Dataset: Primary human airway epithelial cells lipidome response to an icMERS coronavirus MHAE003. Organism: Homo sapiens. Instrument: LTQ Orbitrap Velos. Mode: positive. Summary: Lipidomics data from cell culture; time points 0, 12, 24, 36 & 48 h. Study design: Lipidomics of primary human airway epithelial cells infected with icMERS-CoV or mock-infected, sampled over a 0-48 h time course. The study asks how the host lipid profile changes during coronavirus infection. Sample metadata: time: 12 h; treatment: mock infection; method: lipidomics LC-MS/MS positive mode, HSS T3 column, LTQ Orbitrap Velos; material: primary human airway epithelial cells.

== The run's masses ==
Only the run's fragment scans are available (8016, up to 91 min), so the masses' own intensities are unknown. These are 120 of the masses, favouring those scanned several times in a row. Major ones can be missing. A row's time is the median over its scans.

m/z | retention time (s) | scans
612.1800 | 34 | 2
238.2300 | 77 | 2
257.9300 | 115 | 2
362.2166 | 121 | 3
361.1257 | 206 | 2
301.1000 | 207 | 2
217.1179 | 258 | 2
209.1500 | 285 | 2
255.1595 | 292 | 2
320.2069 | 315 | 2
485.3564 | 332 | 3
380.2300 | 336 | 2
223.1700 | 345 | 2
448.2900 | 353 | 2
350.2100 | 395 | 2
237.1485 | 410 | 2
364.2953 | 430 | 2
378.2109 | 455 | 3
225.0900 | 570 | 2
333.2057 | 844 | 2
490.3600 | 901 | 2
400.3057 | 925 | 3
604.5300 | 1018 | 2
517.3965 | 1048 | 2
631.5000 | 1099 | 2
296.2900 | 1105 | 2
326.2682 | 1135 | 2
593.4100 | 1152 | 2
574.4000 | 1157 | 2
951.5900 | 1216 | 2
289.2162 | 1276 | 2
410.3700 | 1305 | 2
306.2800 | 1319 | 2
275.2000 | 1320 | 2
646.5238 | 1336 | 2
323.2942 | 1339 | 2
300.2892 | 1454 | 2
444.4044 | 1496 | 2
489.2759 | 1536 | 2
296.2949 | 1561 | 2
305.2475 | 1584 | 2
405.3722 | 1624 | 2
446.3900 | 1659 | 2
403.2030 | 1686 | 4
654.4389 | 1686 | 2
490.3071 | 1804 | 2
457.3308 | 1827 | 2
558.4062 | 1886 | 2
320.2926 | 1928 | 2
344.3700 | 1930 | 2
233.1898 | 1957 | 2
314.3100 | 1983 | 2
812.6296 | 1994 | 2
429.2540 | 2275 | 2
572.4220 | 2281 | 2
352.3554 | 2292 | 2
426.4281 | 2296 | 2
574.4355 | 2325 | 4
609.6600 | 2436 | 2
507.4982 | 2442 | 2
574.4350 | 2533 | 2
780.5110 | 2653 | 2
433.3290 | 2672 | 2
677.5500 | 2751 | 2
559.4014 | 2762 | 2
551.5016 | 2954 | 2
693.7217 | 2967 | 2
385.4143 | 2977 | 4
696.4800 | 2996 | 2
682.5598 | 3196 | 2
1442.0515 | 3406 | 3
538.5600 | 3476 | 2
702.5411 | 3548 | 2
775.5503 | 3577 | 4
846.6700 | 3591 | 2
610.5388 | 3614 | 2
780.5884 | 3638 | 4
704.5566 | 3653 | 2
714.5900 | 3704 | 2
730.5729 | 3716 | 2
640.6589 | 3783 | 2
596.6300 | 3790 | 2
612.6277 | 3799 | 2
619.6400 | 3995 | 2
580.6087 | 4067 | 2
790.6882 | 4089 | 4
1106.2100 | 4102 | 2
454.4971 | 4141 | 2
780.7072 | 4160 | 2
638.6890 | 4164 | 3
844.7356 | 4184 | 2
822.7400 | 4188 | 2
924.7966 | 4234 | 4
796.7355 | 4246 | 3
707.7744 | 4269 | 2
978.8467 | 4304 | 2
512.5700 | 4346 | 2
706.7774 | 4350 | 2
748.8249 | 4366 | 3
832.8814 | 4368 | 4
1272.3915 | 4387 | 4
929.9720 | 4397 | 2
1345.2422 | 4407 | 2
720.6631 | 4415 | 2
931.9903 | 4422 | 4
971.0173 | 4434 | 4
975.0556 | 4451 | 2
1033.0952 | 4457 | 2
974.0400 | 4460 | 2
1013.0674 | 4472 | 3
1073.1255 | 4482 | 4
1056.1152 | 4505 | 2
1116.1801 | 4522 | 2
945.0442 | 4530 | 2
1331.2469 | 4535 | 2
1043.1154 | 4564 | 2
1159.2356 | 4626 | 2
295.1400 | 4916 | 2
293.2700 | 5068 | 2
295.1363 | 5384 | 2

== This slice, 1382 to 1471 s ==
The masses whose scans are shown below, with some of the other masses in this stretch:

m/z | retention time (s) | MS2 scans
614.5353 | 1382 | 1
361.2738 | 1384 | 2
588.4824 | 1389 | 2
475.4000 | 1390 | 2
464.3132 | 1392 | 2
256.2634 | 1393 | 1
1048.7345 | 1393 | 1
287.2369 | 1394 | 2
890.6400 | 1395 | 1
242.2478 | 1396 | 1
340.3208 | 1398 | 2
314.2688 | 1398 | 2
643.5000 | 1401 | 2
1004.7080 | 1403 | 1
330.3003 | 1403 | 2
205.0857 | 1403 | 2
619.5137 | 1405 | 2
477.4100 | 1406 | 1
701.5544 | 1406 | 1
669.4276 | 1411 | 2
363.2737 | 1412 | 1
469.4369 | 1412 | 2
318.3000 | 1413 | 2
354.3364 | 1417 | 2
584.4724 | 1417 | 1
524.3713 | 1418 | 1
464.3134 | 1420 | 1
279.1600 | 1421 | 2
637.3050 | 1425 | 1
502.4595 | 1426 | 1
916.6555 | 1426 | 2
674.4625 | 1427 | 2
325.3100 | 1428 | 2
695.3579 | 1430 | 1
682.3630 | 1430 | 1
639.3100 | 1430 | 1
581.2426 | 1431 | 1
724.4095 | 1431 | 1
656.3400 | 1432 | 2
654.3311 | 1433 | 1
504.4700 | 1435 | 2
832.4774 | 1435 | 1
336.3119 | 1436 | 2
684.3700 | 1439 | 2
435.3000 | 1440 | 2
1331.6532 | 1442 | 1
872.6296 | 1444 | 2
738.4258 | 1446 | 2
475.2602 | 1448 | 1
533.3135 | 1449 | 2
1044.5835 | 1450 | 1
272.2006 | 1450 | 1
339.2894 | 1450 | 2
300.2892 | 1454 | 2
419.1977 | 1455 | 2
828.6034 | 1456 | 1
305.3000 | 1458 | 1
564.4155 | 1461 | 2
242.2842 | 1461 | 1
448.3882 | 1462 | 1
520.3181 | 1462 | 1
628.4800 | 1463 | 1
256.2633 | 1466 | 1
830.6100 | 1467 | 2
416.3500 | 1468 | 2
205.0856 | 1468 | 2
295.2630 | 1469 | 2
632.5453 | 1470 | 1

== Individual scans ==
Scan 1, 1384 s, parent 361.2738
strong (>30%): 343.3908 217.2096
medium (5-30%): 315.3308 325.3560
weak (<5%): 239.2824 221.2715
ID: Composition C23H37O3+; not identified further. This scan alone may not settle the call. Much of the strong signal is not assigned to this ion.

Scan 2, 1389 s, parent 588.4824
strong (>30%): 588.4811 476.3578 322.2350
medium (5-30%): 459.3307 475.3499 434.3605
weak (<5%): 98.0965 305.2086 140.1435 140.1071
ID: Ranked ion formulas (unconfirmed): C33H66NO7+ 0.74. Under C33H66NO7+: assigned ions: 476.3578 C25H50NO7+, 459.3307 C25H47O7+. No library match.

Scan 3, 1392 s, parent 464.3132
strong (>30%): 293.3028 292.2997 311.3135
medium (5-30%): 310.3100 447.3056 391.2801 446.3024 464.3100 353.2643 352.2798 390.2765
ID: Composition C23H47NO6P+; not identified further.

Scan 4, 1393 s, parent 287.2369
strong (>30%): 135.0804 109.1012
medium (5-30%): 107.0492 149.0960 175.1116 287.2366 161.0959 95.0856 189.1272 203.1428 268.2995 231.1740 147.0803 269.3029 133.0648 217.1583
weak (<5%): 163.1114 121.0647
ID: Ion C20H31O+, likely [M+H]+ of C20H30O; structure open.
Peaks:
  95.0856 = C7H11+
  107.0492 = C7H7O+
  109.1012 = C8H13+
  121.0647 = C8H9O+
  133.0648 = C9H9O+
  135.0804 = C9H11O+
  147.0803 = C10H11O+
  149.0960 = C10H13O+
  161.0959 = C11H13O+
  163.1114 = C11H15O+
  175.1116 = C12H15O+
  189.1272 = C13H17O+ loss of C7H14
  203.1428 = C14H19O+ loss of C6H12
  217.1583 = C15H21O+ loss of C5H10
  231.1740 = C16H23O+ loss of C4H8
  287.2366 = C20H31O+ (precursor)

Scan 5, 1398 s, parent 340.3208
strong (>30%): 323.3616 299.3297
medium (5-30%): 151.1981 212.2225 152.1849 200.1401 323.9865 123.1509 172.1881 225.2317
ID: Composition C21H42NO2+; not identified further. This scan alone may not settle the call. Much of the strong signal is not assigned to this ion.

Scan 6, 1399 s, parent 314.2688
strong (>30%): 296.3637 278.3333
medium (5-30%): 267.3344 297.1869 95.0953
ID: Ion formula probably C18H36NO3+. Much of the strong signal is not assigned to this ion.

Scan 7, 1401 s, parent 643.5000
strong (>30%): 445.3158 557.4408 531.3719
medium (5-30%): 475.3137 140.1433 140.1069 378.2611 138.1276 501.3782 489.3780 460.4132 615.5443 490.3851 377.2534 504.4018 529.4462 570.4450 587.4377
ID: Reads as inorganic or metal-containing ion. This scan alone may not settle the call.

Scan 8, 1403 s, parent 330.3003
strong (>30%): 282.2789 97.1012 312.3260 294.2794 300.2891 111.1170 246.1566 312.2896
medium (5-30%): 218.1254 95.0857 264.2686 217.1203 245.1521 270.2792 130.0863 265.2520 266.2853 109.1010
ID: Ion C19H40NO3+, likely [M+H]+ of C19H39NO3; structure open.
Peaks:
  95.0857 = C7H11+
  97.1012 = C7H13+
  109.1010 = C8H13+
  111.1170 = C8H15+
  130.0863 = C6H12NO2+
  264.2686 = C18H34N+
  265.2520 = C18H33O+
  266.2853 = C18H36N+ loss of CH2O2 + H2O
  270.2792 = C17H36NO+ loss of C2H4O2
  282.2789 = C18H36NO+ loss of CH4O2
  294.2794 = C19H36NO+ loss of 2 H2O
  300.2891 = C18H38NO2+ loss of CH2O
  312.2896 = C19H38NO2+ loss of H2O

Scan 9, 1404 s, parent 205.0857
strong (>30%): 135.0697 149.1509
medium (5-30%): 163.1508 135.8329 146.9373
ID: Ion formula probably C12H13O3+. This scan alone may not settle the call. Much of the strong signal is not assigned to this ion.

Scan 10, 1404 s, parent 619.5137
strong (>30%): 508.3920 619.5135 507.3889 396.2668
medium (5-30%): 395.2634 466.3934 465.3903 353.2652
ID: Reads as inorganic or metal-containing ion. This scan alone may not settle the call.

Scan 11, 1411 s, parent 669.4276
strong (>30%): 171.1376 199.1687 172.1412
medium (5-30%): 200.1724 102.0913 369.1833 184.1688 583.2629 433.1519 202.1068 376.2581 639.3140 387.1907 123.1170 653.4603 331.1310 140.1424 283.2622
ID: Low-mass fragments fit 140.1424 C9H18N+, 123.1170 C9H15+. No formula scored well. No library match.

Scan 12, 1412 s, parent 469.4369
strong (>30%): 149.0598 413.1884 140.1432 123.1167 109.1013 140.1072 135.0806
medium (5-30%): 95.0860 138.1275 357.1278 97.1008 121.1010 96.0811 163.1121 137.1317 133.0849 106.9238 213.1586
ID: Low-mass fragments fit 140.1432 C9H18N+, 138.1275 C9H16N+, 123.1167 C9H15+, 121.1010 C9H13+, 109.1013 C8H13+, 97.1008 C7H13+, 96.0811 C6H10N+, 95.0860 C7H11+. No formula scored well. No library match.

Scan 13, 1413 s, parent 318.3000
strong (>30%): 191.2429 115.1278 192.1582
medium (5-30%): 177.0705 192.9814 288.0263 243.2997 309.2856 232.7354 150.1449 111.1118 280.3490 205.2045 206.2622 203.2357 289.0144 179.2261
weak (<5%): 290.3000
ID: Ion formula probably C18H40NO3+. Much of the strong signal is not assigned to this ion.

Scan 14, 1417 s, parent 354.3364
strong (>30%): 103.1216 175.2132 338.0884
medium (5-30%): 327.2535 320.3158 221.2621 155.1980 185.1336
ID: Composition C22H44NO2+; not identified further. This scan alone may not settle the call. Much of the strong signal is not assigned to this ion.

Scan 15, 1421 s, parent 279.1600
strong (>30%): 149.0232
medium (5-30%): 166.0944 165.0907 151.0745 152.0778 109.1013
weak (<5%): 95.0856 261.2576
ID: Ion C16H23O4+, likely [M+H]+ of C16H22O4; structure open. Likely class: Benzene and substituted derivatives.
Peaks:
  95.0856 = C7H11+
  109.1013 = C8H13+
  149.0232 = C8H5O3+
  151.0745 = C9H11O2+
  165.0907 = C10H13O2+

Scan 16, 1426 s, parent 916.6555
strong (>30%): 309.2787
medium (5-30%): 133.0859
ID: [M+NH4]+ of C46H90O16; a weak lead is CCCCCCCCC=CCCCCCCCC(=O)OCCOCCOCCOCCOCCOCCOCCOCCOCCOCCOCCOCCOCCOCCO or something close to it. This scan alone may not settle the call.
Peaks:
  133.0859 = C6H13O3+
  309.2787 = C20H37O2+

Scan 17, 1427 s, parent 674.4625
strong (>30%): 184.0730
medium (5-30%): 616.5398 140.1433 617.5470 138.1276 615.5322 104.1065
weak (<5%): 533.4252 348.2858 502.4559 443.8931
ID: Low-mass fragments fit 140.1433 C9H18N+, 138.1276 C9H16N+, 104.1065 C5H14NO+. Ranked ion formulas (unconfirmed): C39H64NO8+ 0.18. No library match.

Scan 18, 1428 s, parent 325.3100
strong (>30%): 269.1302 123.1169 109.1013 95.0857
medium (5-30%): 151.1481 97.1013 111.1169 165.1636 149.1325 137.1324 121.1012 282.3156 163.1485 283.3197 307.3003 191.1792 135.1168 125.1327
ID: Ion C21H41O2+, likely [M+H]+ of C21H40O2; structure open.
Peaks:
  95.0857 = C7H11+
  97.1013 = C7H13+
  109.1013 = C8H13+
  111.1169 = C8H15+
  121.1012 = C9H13+
  123.1169 = C9H15+
  125.1327 = C9H17+
  135.1168 = C10H15+
  137.1324 = C10H17+
  149.1325 = C11H17+
  151.1481 = C11H19+
  163.1485 = C12H19+
  165.1636 = C12H21+
  307.3003 = C21H39O+ loss of H2O

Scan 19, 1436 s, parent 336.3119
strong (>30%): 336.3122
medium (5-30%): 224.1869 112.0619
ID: [M+H]+ of C19H37N5; best candidate, uncertain: CC(C)(C)CC(C)(C)Nc1ncnc(NC(C)(C)CC(C)(C)C)n1. Likely class: Triazines.
Peaks:
  224.1869 = C11H22N5+
  336.3122 = C19H38N5+ (precursor)
Ranked candidates for C19H37N5 [M+H]+:
  51% CC(C)(C)CC(C)(C)Nc1ncnc(NC(C)(C)CC(C)(C)C)n1
  6% 2-N,4-N-bis(2-ethylhexyl)-1,3,5-triazine-2,4-diamine, CCCCC(CC)CNc1ncnc(NCC(CC)CCCC)n1
  3% CCC(C)(C)C(C)(C)Nc1ncnc(NC(C)(C)C(C)(C)CC)n1
  40% none of these

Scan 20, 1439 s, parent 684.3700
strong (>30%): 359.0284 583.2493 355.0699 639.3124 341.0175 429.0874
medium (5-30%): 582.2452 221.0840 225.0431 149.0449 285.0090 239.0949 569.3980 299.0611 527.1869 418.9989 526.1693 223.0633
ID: Reads as siloxane background ion.

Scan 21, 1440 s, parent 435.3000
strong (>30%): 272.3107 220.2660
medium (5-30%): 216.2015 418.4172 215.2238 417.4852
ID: Composition C28H39N2O2+; not identified further. This scan alone may not settle the call. Much of the strong signal is not assigned to this ion.

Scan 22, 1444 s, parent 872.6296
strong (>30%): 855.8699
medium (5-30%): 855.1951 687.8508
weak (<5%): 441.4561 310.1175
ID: Composition C44H90NO15+; not identified further. This scan alone may not settle the call. Much of the strong signal is not assigned to this ion.

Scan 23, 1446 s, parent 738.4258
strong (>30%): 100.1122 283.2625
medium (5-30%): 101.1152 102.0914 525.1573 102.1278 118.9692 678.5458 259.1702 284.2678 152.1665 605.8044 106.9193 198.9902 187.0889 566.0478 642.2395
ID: Low-mass fragments fit 102.1278 C6H16N+, 100.1122 C6H14N+. No formula scored well. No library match.

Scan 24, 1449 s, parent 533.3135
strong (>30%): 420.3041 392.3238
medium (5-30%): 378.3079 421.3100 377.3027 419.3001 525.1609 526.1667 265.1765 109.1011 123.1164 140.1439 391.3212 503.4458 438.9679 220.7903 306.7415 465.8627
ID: Low-mass fragments fit 140.1439 C9H18N+, 123.1164 C9H15+, 109.1011 C8H13+. No formula scored well. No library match.

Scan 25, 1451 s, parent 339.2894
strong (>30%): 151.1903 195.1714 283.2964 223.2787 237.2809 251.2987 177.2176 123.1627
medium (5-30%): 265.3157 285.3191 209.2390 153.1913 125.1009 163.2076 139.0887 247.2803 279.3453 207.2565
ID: Composition C21H39O3+; not identified further. This scan alone may not settle the call. Much of the strong signal is not assigned to this ion.

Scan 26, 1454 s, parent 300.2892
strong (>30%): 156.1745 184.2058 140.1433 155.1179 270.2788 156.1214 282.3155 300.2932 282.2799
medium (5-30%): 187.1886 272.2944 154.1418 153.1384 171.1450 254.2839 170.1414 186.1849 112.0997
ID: Ion C18H38NO2+, likely [M+H]+ of C18H37NO2; structure open.
Peaks:
  140.1433 = C9H18N+
  156.1745 = C10H22N+
  184.2058 = C12H26N+
  186.1849 = C11H24NO+
  254.2839 = C17H36N+ loss of CH2O2
  270.2788 = C17H36NO+ loss of CH2O
  272.2944 = C17H38NO+ loss of CO
  282.2799 = C18H36NO+ loss of H2O

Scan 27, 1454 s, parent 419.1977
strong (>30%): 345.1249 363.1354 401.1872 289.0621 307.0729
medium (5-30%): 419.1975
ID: Ion formula probably C23H32O5P+.
Peaks:
  289.0621 = C15H14O4P+
  307.0729 = C15H16O5P+
  345.1249 = C19H22O4P+ loss of C4H10O
  363.1354 = C19H24O5P+ loss of C4H8
  401.1872 = C23H30O4P+ loss of H2O
  419.1975 = C23H32O5P+ (precursor)

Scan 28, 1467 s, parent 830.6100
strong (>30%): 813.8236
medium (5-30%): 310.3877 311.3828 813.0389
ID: Ion formula probably C42H86NO14+. What was isolated is the M+2 isotope of that ion.

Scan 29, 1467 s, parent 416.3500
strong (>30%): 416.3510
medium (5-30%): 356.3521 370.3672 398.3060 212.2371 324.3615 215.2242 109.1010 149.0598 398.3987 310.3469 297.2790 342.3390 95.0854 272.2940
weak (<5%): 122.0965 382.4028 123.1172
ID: Low-mass fragments fit 123.1172 C9H15+, 122.0965 C8H12N+, 109.1010 C8H13+, 95.0854 C7H11+. No formula scored well. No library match.

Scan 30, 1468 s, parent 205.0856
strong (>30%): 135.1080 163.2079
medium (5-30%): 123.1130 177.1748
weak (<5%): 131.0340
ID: Composition C12H13O3+; not identified further. This scan alone may not settle the call. Much of the strong signal is not assigned to this ion.

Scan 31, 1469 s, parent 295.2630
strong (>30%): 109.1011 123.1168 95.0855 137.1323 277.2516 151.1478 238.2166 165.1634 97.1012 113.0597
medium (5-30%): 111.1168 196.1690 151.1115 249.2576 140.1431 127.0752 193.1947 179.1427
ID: Ion formula probably C19H35O2+.
Peaks:
  95.0855 = C7H11+
  97.1012 = C7H13+
  109.1011 = C8H13+
  111.1168 = C8H15+
  113.0597 = C6H9O2+
  123.1168 = C9H15+
  127.0752 = C7H11O2+
  137.1323 = C10H17+
  151.1115 = C10H15O+
  151.1478 = C11H19+
  165.1634 = C12H21+
  179.1427 = C12H19O+
  193.1947 = C14H25+
  249.2576 = C18H33+ loss of CH2O2
  277.2516 = C19H33O+ loss of H2O

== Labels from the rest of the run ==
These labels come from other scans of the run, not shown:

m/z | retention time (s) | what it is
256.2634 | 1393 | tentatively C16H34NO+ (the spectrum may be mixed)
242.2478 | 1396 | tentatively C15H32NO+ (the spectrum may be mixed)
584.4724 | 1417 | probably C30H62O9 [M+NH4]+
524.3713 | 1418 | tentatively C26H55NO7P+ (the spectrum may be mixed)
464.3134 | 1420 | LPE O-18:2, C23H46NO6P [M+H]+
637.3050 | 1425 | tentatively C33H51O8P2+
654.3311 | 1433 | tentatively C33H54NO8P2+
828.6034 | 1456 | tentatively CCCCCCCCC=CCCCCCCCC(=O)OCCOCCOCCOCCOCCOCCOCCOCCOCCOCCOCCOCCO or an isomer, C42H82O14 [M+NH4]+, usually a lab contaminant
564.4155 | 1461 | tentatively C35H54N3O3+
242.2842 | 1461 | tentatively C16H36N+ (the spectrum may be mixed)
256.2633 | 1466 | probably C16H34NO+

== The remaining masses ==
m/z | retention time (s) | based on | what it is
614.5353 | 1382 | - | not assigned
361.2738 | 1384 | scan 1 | probably C23H37O3+ (the spectrum may be mixed)
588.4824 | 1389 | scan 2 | not assigned
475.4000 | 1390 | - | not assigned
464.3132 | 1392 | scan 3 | probably C23H47NO6P+
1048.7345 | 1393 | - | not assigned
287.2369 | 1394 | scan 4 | probably C20H30O [M+H]+
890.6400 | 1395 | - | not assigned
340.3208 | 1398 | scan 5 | probably C21H42NO2+ (the spectrum may be mixed)
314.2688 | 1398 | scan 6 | tentatively C18H36NO3+ (the spectrum may be mixed)
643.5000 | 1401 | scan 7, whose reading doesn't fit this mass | not assigned
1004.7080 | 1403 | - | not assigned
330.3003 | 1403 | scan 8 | probably C19H39NO3 [M+H]+
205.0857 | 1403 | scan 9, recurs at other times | tentatively C12H13O3+ (the spectrum may be mixed) (perhaps background, or a peak's tail)
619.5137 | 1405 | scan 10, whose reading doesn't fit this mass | not assigned
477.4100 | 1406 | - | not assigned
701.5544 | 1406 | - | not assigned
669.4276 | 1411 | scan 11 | not assigned
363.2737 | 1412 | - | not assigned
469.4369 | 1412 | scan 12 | not assigned
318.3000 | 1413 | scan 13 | tentatively C18H40NO3+ (the spectrum may be mixed)
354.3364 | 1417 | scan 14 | probably C22H44NO2+ (the spectrum may be mixed)
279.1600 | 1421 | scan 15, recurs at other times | probably C16H22O4 [M+H]+ (perhaps background, or a peak's tail)
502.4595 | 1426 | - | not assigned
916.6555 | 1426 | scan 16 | tentatively CCCCCCCCC=CCCCCCCCC(=O)OCCOCCOCCOCCOCCOCCOCCOCCOCCOCCOCCOCCOCCOCCO or an isomer, C46H90O16 [M+NH4]+, usually a lab contaminant
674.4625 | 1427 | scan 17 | not assigned
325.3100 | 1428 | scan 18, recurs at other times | probably C21H40O2 [M+H]+ (perhaps background, or a peak's tail)
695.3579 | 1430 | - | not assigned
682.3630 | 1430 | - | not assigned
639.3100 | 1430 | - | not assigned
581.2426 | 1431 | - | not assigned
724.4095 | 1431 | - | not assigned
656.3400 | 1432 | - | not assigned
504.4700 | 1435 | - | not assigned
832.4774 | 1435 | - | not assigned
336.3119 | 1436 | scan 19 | tentatively CC(C)(C)CC(C)(C)Nc1ncnc(NC(C)(C)CC(C)(C)C)n1, C19H37N5 [M+H]+, usually a lab contaminant
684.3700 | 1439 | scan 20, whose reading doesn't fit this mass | not assigned
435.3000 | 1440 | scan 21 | probably C28H39N2O2+ (the spectrum may be mixed)
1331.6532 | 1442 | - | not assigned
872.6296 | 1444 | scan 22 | probably C44H90NO15+ (the spectrum may be mixed)
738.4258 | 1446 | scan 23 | not assigned
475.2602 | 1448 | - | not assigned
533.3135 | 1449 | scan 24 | not assigned
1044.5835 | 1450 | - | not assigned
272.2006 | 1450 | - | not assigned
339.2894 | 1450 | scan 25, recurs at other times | probably C21H39O3+ (the spectrum may be mixed) (perhaps background, or a peak's tail)
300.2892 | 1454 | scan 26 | probably C18H37NO2 [M+H]+
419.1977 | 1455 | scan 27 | tentatively C23H32O5P+
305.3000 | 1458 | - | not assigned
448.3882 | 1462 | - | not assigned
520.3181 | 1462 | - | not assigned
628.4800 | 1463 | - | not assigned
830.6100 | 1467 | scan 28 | perhaps an isotope peak of C42H86NO14+
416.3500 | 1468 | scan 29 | not assigned
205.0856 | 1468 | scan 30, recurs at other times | probably C12H13O3+ (the spectrum may be mixed) (perhaps background, or a peak's tail)
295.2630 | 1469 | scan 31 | tentatively C19H35O2+
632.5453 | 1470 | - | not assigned